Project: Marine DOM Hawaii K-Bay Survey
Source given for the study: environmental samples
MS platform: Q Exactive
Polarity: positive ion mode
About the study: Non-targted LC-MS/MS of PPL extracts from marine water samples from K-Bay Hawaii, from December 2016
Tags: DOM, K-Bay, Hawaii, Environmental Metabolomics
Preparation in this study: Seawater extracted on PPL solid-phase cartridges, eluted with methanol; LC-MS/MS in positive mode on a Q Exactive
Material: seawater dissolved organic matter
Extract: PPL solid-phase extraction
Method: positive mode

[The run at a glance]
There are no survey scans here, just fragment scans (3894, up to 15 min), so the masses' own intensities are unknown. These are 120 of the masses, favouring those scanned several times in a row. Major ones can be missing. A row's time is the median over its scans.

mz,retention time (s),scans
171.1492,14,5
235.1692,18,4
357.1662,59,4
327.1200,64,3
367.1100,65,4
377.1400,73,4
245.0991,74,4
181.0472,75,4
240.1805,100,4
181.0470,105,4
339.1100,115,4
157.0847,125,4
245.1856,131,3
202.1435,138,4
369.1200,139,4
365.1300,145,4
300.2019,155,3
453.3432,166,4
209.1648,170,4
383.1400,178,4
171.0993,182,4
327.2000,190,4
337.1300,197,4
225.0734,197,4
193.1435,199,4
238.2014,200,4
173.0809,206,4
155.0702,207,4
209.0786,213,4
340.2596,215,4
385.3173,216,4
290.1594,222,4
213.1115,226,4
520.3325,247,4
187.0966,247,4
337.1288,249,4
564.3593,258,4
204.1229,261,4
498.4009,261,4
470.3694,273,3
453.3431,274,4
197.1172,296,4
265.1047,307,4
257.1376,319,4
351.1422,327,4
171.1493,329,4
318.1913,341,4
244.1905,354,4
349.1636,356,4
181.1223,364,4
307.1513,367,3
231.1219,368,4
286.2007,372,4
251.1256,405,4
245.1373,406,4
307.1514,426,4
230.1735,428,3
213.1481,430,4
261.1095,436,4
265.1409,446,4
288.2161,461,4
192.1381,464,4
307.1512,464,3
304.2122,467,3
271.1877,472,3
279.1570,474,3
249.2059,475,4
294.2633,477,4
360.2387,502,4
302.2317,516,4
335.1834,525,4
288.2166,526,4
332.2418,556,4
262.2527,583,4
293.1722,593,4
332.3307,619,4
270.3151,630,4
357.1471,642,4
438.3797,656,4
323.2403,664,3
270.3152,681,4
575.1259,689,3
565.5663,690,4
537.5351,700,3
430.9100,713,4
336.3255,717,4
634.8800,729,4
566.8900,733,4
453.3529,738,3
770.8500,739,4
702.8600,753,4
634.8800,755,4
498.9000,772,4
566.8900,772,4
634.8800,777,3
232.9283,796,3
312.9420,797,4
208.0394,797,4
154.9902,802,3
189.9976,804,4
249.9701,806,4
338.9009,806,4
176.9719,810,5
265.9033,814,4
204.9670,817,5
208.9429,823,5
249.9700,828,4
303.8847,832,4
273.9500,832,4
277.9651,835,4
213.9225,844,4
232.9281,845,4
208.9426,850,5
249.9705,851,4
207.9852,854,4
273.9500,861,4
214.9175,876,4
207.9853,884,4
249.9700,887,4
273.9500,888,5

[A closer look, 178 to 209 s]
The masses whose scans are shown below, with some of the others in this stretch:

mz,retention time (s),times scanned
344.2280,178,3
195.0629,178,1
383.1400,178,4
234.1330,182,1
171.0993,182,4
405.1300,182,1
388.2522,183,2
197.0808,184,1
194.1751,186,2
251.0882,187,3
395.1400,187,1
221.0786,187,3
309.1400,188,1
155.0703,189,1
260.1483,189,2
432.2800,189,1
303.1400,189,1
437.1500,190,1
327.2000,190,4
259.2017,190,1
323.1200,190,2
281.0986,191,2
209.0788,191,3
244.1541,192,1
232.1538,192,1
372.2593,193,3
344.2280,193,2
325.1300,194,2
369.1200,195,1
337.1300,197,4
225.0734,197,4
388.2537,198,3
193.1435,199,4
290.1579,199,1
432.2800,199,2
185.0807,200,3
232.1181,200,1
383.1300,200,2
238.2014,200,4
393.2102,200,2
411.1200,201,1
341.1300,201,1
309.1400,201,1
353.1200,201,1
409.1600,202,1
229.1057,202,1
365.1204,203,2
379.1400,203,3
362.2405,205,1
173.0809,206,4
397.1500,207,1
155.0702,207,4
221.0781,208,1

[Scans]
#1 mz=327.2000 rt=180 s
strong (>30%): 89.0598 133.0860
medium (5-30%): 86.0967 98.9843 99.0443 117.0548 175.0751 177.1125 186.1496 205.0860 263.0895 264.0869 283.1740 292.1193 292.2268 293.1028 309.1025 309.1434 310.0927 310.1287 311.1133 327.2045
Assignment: [M+H]+ of C14H30O8; a weak lead is heptaethylene glycol, OCCOCCOCCOCCOCCOCCOCCO or something close to it.
Peak formulas, by exact mass:
89.0598 C4H9O2+
99.0443 C5H7O2+
117.0548 C5H9O3+
133.0860 C6H13O3+
175.0751 C11H11O2+
177.1125 C8H17O4+
283.1740 C12H27O7+ (C2H4O lost)
327.2045 precursor
Candidates for C14H30O8 [M+H]+, with the chance of each:
heptaethylene glycol, OCCOCCOCCOCCOCCOCCOCCO: 13%
something else: 87%

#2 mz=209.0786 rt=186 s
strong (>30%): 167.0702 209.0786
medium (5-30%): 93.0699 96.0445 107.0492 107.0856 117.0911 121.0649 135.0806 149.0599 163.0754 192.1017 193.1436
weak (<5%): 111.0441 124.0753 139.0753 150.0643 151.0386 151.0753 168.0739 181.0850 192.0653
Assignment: Likely formula C9H14O4 ([M+Na]+, ion C9H14NaO4+).
Peak formulas, by exact mass:
93.0699 C7H9+
107.0492 C7H7O+
107.0856 C8H11+
111.0441 C6H7O2+ (C3H7NaO2 lost)
117.0911 C6H13O2+ (C3HNaO2 lost)
121.0649 C8H9O+
135.0806 C9H11O+
139.0753 C8H11O2+ (CH3NaO2 lost)
149.0599 C9H9O2+
151.0753 C9H11O2+
167.0702 C9H11O3+
209.0786 precursor

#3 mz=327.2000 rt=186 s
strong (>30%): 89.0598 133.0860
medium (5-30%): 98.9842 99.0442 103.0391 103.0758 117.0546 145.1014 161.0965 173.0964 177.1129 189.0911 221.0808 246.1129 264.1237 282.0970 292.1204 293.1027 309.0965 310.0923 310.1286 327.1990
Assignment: [M+H]+ of C14H30O8; a weak lead is heptaethylene glycol, OCCOCCOCCOCCOCCOCCOCCO or something close to it.
Peak formulas, by exact mass:
89.0598 C4H9O2+
99.0442 C5H7O2+
103.0391 C4H7O3+
103.0758 C5H11O2+
117.0546 C5H9O3+
133.0860 C6H13O3+
145.1014 C11H13+
161.0965 C11H13O+
173.0964 C12H13O+
177.1129 C8H17O4+
327.1990 precursor
Candidates for C14H30O8 [M+H]+, with the chance of each:
heptaethylene glycol, OCCOCCOCCOCCOCCOCCOCCO: 13%
something else: 87%

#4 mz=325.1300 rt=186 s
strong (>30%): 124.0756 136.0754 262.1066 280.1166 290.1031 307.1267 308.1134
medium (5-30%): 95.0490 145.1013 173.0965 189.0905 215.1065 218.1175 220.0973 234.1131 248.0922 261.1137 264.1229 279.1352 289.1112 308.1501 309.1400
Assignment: Reads as calcium adduct ion (CaC13H26O5Na+).

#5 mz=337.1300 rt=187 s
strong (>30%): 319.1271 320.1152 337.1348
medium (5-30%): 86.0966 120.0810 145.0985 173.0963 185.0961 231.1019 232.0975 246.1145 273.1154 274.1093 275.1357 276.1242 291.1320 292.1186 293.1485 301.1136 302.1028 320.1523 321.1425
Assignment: Losses from the precursor: CH2O2 + H2O to 273.1154. Small ions: 120.0810 C8H10N+, 86.0966 C5H12N+. Possible markers: 120.0810 (phenylalanine immonium), 86.0966 (leucine or isoleucine immonium).

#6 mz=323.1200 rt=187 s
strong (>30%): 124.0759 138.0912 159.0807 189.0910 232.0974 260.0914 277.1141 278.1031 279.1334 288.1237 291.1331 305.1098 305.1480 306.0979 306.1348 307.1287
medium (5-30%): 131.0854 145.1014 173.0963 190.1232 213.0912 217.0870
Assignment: Losses from the precursor: H2O to 305.1098, CH2O2 to 277.1141. Small ions: 145.1014 C11H13+, 131.0854 C10H11+, 124.0759 C7H10NO+.

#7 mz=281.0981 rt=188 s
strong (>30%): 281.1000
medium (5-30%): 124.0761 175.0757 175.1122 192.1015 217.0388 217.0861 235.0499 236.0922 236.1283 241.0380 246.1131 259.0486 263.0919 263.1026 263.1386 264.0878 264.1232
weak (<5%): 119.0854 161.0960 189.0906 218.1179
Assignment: Small ions: 119.0854 C9H11+.

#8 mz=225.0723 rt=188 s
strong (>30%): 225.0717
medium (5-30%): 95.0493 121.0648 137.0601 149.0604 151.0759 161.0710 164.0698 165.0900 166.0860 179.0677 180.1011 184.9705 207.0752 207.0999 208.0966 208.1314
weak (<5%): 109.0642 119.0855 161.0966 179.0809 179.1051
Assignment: Losses from the precursor: CH2O2 to 179.0677.

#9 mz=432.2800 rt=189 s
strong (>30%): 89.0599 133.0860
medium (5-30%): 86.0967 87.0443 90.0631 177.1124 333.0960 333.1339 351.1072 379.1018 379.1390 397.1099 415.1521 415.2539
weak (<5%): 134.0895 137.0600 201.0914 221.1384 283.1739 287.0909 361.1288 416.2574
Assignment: Likely Nonaethylene glycol, OCCOCCOCCOCCOCCOCCOCCOCCOCCO (C18H38O10, [M+NH4]+). Likely class: Organooxygen compounds.
Peak formulas, by exact mass:
87.0443 C4H7O2+
89.0599 C4H9O2+ from *CCOCCO
133.0860 C6H13O3+ from *CCOCCOCCO
177.1124 C8H17O4+ from *CCOCCOCCOCCO
283.1739 C12H27O7+ from *OCCOCCOCCOCCOCCOCCO
415.2539 C18H39O10+ (NH3 lost)
Candidates for C18H38O10 [M+NH4]+, with the chance of each:
Nonaethylene glycol, OCCOCCOCCOCCOCCOCCOCCOCCOCCO: 83%
something else: 17%

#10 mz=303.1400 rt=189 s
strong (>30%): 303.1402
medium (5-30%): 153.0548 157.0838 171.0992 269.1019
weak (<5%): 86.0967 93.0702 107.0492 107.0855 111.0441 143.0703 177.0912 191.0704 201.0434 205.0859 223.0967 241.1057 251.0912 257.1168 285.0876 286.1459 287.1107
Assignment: Small ions: 107.0855 C8H11+, 93.0702 C7H9+, 86.0967 C5H12N+. Possible markers: 86.0967 (leucine or isoleucine immonium).

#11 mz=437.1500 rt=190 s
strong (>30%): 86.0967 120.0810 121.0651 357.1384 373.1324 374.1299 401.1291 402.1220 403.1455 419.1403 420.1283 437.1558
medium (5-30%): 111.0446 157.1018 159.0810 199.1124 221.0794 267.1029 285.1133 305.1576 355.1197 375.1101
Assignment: Tentative composition C24H22FN2O5+. This scan alone may not settle the call.
Peak formulas, by exact mass:
86.0967 C5H12N+
120.0810 C8H10N+
305.1576 C21H20FN+•
357.1384 C23H18FN2O+ (CH4O4 lost)
375.1101 C22H17NO5+•
401.1291 C24H18FN2O3+ (2 H2O lost)
419.1403 C24H20FN2O4+ (H2O lost)
437.1558 precursor

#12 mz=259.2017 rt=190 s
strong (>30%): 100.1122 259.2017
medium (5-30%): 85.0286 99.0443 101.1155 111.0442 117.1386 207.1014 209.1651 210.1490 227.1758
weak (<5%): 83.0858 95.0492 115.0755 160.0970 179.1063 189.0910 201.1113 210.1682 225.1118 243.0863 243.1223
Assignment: Likely formula C13H26N2O3 ([M+H]+, ion C13H27N2O3+). Likely class: Fatty Acyls.
Peak formulas, by exact mass:
83.0858 C6H11+
85.0286 C4H5O2+
99.0443 C5H7O2+
100.1122 C6H14N+
111.0442 C6H7O2+
117.1386 C6H17N2+
209.1651 C12H21N2O+
210.1490 C12H20NO2+
227.1758 C12H23N2O2+ (CH4O lost)
259.2017 precursor
Candidates for C13H26N2O3 [M+H]+, with the chance of each:
methyl 6-(6-aminohexylamino)-6-oxohexanoate, COC(=O)CCCCC(=O)NCCCCCCN: 45%
7-(6-aminohexylamino)-7-oxoheptanoic acid, NCCCCCCNC(=O)CCCCCC(=O)O: 18%
something else: 37%

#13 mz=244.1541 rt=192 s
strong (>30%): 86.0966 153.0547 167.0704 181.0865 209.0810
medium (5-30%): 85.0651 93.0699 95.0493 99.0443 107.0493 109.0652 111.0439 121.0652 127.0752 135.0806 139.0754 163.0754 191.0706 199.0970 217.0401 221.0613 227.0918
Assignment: Tentative composition C12H22NO4+. Likely class: Carboxylic acids and derivatives.
Peak formulas, by exact mass:
85.0651 C5H9O+
86.0966 C5H12N+
93.0699 C7H9+
95.0493 C6H7O+
99.0443 C5H7O2+
107.0493 C7H7O+
109.0652 C7H9O+
111.0439 C6H7O2+
121.0652 C8H9O+
127.0752 C7H11O2+
135.0806 C9H11O+
139.0754 C8H11O2+
163.0754 C10H11O2+
167.0704 C9H11O3+
181.0865 C10H13O3+
199.0970 C10H15O4+ (C2H7N lost)

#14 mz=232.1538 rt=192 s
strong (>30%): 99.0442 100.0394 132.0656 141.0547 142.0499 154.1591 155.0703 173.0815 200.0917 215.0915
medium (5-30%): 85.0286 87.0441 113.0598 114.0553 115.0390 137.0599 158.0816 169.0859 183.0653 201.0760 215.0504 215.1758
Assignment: Tentative composition C11H22NO4+. The call may need more than this one scan.
Peak formulas, by exact mass:
85.0286 C4H5O2+
87.0441 C4H7O2+
99.0442 C5H7O2+
100.0394 C4H6NO2+
113.0598 C6H9O2+
114.0553 C5H8NO2+
115.0390 C5H7O3+
132.0656 C5H10NO3+
137.0599 C8H9O2+
154.1591 C10H20N+ (CH2O4 lost)
155.0703 C8H11O3+
158.0816 C7H12NO3+ (C4H10O lost)
169.0859 C9H13O3+
173.0815 C8H13O4+ (C3H9N lost)

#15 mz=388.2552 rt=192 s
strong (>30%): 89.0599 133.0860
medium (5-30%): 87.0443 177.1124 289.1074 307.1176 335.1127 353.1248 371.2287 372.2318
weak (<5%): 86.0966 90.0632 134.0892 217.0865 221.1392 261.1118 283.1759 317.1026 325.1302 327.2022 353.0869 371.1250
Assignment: [M+NH4]+ of C16H34O9; best candidate, uncertain: Octaethylene glycol, OCCOCCOCCOCCOCCOCCOCCOCCO. Likely class: Organooxygen compounds.
Peak formulas, by exact mass:
87.0443 C4H7O2+
89.0599 C4H9O2+
133.0860 C6H13O3+
177.1124 C8H17O4+
371.2287 C16H35O9+ (NH3 lost)
Candidates for C16H34O9 [M+NH4]+, with the chance of each:
Octaethylene glycol, OCCOCCOCCOCCOCCOCCOCCOCCO: 59%
something else: 41%

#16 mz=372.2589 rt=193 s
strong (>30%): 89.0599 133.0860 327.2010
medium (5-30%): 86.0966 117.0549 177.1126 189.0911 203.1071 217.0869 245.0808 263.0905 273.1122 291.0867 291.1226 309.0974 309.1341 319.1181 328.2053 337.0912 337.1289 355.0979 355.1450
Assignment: Composition C16H38NO8+; not identified further. Likely class: Organooxygen compounds. This scan alone may not settle the call.
Peak formulas, by exact mass:
89.0599 C4H9O2+
117.0549 C5H9O3+
133.0860 C6H13O3+
177.1126 C8H17O4+
189.0911 C12H13O2+
203.1071 C13H15O2+
327.2010 C14H31O8+ (C2H7N lost)

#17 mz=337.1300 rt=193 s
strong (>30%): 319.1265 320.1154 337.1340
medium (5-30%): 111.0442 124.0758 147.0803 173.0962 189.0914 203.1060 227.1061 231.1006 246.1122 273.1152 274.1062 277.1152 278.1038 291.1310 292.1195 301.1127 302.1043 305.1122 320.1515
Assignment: Losses from the precursor: CH2O2 + H2O to 273.1152. Small ions: 111.0442 C6H7O2+.

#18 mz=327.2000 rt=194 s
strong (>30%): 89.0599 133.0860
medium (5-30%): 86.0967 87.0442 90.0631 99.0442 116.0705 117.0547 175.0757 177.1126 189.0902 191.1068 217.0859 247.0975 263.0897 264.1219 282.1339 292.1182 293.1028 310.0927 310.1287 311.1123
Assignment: [M+H]+ of C14H30O8; best candidate, uncertain: heptaethylene glycol, OCCOCCOCCOCCOCCOCCOCCO.
Peak formulas, by exact mass:
87.0442 C4H7O2+
89.0599 C4H9O2+
99.0442 C5H7O2+
117.0547 C5H9O3+
133.0860 C6H13O3+
175.0757 C11H11O2+
177.1126 C8H17O4+
Candidates for C14H30O8 [M+H]+, with the chance of each:
heptaethylene glycol, OCCOCCOCCOCCOCCOCCOCCO: 62%
something else: 38%

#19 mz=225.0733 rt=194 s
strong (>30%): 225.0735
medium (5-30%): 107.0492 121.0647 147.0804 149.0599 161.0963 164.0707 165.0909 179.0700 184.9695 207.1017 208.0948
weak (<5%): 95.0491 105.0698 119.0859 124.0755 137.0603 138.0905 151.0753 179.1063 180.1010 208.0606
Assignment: Tentative composition C9H14NaO5+.

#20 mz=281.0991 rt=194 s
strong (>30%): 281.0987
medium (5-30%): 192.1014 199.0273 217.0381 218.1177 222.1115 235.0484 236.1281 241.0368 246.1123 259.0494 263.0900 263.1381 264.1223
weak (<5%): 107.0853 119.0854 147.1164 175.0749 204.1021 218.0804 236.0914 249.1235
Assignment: Small ions: 119.0854 C9H11+, 107.0853 C8H11+.

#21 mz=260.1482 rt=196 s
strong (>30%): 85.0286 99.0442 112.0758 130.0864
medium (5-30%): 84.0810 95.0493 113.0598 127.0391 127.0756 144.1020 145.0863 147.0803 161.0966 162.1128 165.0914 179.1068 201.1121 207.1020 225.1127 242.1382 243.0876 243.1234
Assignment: acylcarnitine; CAR 5:1;O; C12H21NO5; [M+H]+.
Peak formulas, by exact mass:
84.0810 C5H10N+
85.0286 C4H5O2+
95.0493 C6H7O+
99.0442 C5H7O2+
112.0758 C6H10NO+
113.0598 C6H9O2+
127.0391 C6H7O3+
127.0756 C7H11O2+
130.0864 C6H12NO2+
144.1020 C7H14NO2+
145.0863 C7H13O3+
147.0803 C10H11O+
161.0966 C11H13O+
162.1128 C7H16NO3+ (C5H6O2 lost)
165.0914 C10H13O2+
179.1068 C11H15O2+
201.1121 C10H17O4+ (C2H5NO lost)
207.1020 C12H15O3+ (2 H2O + NH3 lost)
225.1127 C12H17O4+ (H2O + NH3 lost)
242.1382 C12H20NO4+ (H2O lost)
243.1234 C12H19O5+ (NH3 lost)

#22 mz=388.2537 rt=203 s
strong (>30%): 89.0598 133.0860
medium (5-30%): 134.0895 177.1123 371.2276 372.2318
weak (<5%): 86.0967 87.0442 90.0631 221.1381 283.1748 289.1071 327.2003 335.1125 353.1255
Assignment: Likely Octaethylene glycol, OCCOCCOCCOCCOCCOCCOCCOCCO (C16H34O9, [M+NH4]+). Likely class: Organooxygen compounds.
Peak formulas, by exact mass:
87.0442 C4H7O2+
89.0598 C4H9O2+ from *CCOCCO
133.0860 C6H13O3+ from *CCOCCOCCO
177.1123 C8H17O4+ from *CCOCCOCCOCCO
371.2276 C16H35O9+ (NH3 lost)
Candidates for C16H34O9 [M+NH4]+, with the chance of each:
Octaethylene glycol, OCCOCCOCCOCCOCCOCCOCCOCCO: 89%
something else: 11%

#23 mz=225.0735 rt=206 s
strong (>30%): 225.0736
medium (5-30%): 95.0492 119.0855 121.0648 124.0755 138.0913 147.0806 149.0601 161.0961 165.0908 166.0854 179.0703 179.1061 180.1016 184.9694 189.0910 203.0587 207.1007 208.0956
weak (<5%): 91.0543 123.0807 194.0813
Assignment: Tentative composition C9H14NaO5+. The call may need more than this one scan.

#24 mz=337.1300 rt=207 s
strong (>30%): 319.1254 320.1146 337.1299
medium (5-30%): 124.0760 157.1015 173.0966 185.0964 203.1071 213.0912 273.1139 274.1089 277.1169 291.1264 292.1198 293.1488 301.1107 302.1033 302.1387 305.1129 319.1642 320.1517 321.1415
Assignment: Losses from the precursor: CH2O2 + H2O to 273.1139. Small ions: 157.1015 C12H13+, 124.0760 C7H10NO+.

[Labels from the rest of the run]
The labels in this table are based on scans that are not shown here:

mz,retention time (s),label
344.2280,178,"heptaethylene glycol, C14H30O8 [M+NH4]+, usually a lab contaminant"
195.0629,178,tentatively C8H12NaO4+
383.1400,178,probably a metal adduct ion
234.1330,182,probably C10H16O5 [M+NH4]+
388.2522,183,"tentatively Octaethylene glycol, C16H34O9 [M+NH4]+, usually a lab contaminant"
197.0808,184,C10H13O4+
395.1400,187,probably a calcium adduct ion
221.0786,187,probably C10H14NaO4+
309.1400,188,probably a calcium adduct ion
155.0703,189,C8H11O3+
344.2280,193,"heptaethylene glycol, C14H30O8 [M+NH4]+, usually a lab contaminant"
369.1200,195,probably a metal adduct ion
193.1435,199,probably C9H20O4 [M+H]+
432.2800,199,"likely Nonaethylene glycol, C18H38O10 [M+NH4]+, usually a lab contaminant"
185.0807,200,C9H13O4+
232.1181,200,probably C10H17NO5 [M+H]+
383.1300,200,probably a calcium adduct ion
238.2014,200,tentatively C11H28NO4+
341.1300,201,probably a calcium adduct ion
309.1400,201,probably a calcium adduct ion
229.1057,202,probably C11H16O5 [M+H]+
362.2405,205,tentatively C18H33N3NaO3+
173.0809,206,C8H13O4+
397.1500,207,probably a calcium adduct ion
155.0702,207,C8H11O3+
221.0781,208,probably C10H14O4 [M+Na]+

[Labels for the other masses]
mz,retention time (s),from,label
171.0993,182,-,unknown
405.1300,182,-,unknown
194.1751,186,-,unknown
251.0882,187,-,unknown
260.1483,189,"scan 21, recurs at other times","CAR 5:1;O, C12H21NO5 [M+H]+ (perhaps background, or a peak's tail)"
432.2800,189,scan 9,"likely Nonaethylene glycol, C18H38O10 [M+NH4]+, usually a lab contaminant"
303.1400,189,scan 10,unknown
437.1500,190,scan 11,tentatively C24H22FN2O5+
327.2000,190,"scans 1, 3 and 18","tentatively heptaethylene glycol or an isomer, C14H30O8 [M+H]+, usually a lab contaminant"
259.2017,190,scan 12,probably C13H26N2O3 [M+H]+
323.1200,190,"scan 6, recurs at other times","unknown (perhaps background, or a peak's tail)"
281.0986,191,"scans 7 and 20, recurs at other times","unknown (perhaps background, or a peak's tail)"
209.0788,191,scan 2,probably C9H14O4 [M+Na]+
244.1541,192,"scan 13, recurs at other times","tentatively C12H22NO4+ (perhaps background, or a peak's tail)"
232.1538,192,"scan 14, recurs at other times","tentatively C11H22NO4+ (perhaps background, or a peak's tail)"
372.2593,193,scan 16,probably C16H38NO8+
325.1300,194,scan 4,probably a calcium adduct ion
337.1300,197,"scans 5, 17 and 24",unknown
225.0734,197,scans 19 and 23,tentatively C9H14NaO5+
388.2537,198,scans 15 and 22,"likely Octaethylene glycol, C16H34O9 [M+NH4]+, usually a lab contaminant"
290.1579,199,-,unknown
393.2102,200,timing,"probably [M+Na]+ of the molecule that gives 388.2537 (likely Octaethylene glycol), usually a lab contaminant"
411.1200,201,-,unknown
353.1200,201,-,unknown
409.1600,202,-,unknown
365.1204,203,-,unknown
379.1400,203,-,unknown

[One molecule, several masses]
- At 198 s, 2 masses probably come from one molecule, likely Octaethylene glycol (C16H34O9), usually a lab contaminant: 388.2537 [M+NH4]+ and 393.2102 [M+Na]+.